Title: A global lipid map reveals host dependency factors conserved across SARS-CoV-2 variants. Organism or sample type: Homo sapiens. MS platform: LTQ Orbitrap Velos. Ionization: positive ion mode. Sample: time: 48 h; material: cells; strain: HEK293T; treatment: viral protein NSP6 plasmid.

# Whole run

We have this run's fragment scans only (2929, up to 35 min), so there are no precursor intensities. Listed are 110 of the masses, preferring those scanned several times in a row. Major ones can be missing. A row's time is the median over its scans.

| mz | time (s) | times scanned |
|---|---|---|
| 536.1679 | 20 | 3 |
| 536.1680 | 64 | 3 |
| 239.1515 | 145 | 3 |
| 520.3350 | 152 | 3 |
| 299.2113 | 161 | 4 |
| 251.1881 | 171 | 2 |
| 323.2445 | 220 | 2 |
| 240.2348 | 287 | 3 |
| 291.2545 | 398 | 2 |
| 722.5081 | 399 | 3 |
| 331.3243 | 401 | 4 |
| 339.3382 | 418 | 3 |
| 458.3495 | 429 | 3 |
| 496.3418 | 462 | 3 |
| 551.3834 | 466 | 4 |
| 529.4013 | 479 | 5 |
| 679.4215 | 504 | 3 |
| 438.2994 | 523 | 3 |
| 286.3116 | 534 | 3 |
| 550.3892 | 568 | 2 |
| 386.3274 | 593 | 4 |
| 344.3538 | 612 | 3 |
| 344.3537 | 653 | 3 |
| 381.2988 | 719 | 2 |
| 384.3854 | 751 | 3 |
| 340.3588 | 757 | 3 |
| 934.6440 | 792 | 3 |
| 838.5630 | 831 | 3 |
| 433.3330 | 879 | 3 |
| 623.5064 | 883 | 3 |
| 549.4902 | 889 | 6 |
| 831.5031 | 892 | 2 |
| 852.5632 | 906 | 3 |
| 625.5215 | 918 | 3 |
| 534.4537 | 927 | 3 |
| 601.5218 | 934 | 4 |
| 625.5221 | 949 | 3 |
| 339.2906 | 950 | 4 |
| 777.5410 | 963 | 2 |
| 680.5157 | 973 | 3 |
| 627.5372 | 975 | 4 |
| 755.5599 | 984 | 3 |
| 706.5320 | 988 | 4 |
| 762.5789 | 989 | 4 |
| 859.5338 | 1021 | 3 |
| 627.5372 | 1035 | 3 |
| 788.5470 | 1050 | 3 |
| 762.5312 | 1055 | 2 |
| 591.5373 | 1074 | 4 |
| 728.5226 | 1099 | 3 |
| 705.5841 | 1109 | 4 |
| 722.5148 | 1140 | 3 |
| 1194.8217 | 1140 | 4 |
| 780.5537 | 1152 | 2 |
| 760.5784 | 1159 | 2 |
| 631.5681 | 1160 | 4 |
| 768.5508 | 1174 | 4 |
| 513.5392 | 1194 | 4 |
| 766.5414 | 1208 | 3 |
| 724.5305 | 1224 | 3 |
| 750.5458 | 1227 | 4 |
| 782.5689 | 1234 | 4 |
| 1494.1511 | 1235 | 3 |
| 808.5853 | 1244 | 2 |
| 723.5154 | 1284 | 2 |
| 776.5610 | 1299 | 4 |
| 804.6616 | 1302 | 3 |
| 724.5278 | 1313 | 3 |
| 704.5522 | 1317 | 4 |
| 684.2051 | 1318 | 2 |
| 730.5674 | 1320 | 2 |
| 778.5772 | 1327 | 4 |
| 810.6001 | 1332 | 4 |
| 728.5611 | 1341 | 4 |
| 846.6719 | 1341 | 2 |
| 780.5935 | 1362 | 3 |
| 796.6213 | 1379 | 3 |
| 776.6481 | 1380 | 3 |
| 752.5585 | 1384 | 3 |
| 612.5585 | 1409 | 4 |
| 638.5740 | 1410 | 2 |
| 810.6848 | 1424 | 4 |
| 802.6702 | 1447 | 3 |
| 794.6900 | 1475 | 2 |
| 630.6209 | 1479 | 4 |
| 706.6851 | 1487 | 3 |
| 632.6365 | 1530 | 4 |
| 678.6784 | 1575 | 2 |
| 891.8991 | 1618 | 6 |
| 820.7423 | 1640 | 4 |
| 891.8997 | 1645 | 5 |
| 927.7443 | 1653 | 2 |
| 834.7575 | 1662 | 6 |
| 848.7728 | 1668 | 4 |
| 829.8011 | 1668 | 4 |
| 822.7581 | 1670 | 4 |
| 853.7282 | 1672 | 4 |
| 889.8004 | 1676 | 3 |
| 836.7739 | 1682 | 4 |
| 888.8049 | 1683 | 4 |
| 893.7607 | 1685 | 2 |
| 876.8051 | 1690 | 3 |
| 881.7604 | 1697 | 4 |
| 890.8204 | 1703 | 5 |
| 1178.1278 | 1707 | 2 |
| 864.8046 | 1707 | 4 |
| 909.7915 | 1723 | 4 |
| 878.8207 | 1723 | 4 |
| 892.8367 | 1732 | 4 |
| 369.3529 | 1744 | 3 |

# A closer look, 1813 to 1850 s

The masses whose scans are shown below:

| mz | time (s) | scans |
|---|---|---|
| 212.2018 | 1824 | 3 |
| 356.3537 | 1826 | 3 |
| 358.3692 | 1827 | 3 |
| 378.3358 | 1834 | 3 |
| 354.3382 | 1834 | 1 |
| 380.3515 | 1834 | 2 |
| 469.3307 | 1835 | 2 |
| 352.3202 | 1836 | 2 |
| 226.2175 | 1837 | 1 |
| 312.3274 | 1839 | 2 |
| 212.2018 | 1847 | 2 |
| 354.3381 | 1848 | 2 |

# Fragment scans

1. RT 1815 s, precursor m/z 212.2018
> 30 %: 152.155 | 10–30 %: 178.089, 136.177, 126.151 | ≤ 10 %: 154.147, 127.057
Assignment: Best ion formula, uncertain: C13H26NO+.

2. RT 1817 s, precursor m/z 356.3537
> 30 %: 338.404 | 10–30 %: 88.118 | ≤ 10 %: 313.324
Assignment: Ion formula C22H46NO2+; adduct and structure open. Some main peaks are unassigned, so the spectrum may be mixed.

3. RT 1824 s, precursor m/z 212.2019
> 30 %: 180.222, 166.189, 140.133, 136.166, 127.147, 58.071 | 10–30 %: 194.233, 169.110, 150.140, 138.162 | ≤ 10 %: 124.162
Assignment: Best ion formula, uncertain: C13H26NO+. Some main peaks are unassigned, so the spectrum may be mixed.

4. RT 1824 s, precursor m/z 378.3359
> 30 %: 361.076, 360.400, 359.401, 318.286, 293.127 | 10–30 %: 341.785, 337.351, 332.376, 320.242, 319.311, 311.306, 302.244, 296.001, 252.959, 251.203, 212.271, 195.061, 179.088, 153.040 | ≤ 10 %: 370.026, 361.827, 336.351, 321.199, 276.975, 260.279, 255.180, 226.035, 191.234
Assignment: Ion formula C22H45NNaO2+; adduct and structure open. This ion alone may not settle the call. Some main peaks are unassigned, so the spectrum may be mixed.

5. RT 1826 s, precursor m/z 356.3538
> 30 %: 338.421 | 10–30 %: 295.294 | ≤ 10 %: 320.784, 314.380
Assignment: Ion formula C22H46NO2+; adduct and structure open. Some main peaks are unassigned, so the spectrum may be mixed.

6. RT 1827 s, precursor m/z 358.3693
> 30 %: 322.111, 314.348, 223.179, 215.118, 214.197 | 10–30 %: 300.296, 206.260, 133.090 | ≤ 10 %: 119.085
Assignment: Best ion formula, uncertain: C22H48NO2+. Some main peaks are unassigned, so the spectrum may be mixed.

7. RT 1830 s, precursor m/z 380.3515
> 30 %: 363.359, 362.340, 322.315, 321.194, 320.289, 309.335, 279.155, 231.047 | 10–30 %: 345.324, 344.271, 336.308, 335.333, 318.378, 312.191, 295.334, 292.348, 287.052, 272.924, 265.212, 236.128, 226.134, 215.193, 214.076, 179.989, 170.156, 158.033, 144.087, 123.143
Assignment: Ion formula C22H47NNaO2+; adduct and structure open. This ion alone may not settle the call.

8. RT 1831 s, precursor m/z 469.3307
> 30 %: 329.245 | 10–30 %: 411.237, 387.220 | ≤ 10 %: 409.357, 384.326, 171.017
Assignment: Best ion formula, uncertain: C28H46NaO4+. This scan alone may not settle the call.

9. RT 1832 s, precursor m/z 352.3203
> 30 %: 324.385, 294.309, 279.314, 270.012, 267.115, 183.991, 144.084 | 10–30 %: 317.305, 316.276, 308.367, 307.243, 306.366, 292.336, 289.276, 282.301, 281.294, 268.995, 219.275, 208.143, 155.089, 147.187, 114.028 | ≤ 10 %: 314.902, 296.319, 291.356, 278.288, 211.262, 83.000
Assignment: Best ion formula, uncertain: C20H43NNaO2+. This ion alone may not settle the call. Some main peaks are unassigned, so the spectrum may be mixed.

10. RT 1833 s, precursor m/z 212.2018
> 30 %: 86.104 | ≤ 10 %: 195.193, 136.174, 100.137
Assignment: Best ion formula, uncertain: C13H26NO+. Some main peaks are unassigned, so the spectrum may be mixed.

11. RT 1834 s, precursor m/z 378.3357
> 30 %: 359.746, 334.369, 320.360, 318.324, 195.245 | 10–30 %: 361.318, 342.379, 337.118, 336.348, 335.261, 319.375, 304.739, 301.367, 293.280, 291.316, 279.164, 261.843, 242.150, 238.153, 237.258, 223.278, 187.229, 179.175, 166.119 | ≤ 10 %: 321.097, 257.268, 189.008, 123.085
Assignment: Ion formula C22H45NNaO2+; adduct and structure open. This ion alone may not settle the call. Some main peaks are unassigned, so the spectrum may be mixed.

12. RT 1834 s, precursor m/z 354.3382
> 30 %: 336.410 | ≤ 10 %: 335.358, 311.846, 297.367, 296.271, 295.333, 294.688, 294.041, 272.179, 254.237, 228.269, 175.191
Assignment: Best ion formula, uncertain: C22H44NO2+. Some main peaks are unassigned, so the spectrum may be mixed.

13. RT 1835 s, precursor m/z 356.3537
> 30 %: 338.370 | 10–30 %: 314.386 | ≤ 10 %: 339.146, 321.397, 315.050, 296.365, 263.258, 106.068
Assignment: Ion formula C22H46NO2+; adduct and structure open. Some main peaks are unassigned, so the spectrum may be mixed.

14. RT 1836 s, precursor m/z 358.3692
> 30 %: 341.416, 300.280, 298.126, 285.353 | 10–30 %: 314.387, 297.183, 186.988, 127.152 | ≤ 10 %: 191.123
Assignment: Best ion formula, uncertain: C22H48NO2+.

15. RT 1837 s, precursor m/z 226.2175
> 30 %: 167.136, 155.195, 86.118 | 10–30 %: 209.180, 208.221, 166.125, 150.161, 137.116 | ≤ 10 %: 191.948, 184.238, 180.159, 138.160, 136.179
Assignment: Best ion formula, uncertain: C14H28NO+. This scan alone may not settle the call. Some main peaks are unassigned, so the spectrum may be mixed.

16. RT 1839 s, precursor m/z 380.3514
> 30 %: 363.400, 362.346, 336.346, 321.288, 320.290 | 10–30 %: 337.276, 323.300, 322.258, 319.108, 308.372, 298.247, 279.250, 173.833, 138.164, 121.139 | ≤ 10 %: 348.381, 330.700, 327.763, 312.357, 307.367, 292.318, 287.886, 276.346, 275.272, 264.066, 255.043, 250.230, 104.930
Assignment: Best ion formula, uncertain: C22H47NNaO2+. This ion alone may not settle the call. Some main peaks are unassigned, so the spectrum may be mixed.

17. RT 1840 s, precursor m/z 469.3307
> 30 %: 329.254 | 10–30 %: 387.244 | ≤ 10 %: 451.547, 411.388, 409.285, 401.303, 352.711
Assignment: Best ion formula, uncertain: C28H46NaO4+. This scan alone may not settle the call. Some main peaks are unassigned, so the spectrum may be mixed.

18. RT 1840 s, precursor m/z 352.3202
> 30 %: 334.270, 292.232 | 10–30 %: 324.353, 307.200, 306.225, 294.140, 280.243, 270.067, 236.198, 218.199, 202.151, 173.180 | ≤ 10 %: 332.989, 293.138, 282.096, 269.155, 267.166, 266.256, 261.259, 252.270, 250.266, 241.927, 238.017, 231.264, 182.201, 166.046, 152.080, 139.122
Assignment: Best ion formula, uncertain: C20H43NNaO2+. This ion alone may not settle the call. Some main peaks are unassigned, so the spectrum may be mixed.

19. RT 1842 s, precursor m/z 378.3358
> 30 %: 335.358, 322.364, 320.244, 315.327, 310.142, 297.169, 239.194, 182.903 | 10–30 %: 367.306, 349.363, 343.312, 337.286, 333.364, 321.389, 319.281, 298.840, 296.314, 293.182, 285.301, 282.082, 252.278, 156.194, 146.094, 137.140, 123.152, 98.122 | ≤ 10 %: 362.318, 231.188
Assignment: Ion formula C22H45NNaO2+; adduct and structure open. This ion alone may not settle the call. Some main peaks are unassigned, so the spectrum may be mixed.

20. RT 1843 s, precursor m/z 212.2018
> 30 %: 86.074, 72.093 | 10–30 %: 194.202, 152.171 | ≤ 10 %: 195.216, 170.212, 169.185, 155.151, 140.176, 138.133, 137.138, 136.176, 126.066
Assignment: Best ion formula, uncertain: C13H26NO+.

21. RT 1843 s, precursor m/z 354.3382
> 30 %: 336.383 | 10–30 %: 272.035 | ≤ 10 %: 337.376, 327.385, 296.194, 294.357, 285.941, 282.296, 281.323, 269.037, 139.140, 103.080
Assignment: Best ion formula, uncertain: C22H44NO2+. Some main peaks are unassigned, so the spectrum may be mixed.

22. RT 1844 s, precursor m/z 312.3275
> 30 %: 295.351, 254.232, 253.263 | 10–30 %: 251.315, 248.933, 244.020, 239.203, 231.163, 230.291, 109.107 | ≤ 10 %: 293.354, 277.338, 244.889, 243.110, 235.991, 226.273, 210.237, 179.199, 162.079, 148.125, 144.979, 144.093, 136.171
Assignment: Best ion formula, uncertain: C20H42NO+. This scan alone may not settle the call. Some main peaks are unassigned, so the spectrum may be mixed.

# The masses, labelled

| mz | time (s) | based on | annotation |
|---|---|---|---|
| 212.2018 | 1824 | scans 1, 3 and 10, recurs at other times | tentatively C13H26NO+ (perhaps background, or a peak's tail) |
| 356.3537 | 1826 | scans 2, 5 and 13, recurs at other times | probably C22H46NO2+ (the spectrum may be mixed) (perhaps background, or a peak's tail) |
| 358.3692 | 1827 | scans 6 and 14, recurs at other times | tentatively C22H48NO2+ (the spectrum may be mixed) (perhaps background, or a peak's tail) |
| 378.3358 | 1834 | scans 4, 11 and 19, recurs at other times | probably C22H45NNaO2+ (the spectrum may be mixed) (perhaps background, or a peak's tail) |
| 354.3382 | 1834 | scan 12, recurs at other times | tentatively C22H44NO2+ (the spectrum may be mixed) (perhaps background, or a peak's tail) |
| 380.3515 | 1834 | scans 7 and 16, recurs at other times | probably C22H47NNaO2+ (perhaps background, or a peak's tail) |
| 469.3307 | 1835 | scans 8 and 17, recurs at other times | tentatively C28H46NaO4+ (perhaps background, or a peak's tail) |
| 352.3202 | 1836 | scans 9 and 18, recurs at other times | tentatively C20H43NNaO2+ (the spectrum may be mixed) (perhaps background, or a peak's tail) |
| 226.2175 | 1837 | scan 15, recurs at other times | tentatively C14H28NO+ (the spectrum may be mixed) (perhaps background, or a peak's tail) |
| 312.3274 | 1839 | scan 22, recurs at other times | tentatively C20H42NO+ (the spectrum may be mixed) (perhaps background, or a peak's tail) |
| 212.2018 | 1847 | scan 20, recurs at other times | tentatively C13H26NO+ (perhaps background, or a peak's tail) |
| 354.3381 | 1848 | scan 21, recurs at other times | tentatively C22H44NO2+ (the spectrum may be mixed) (perhaps background, or a peak's tail) |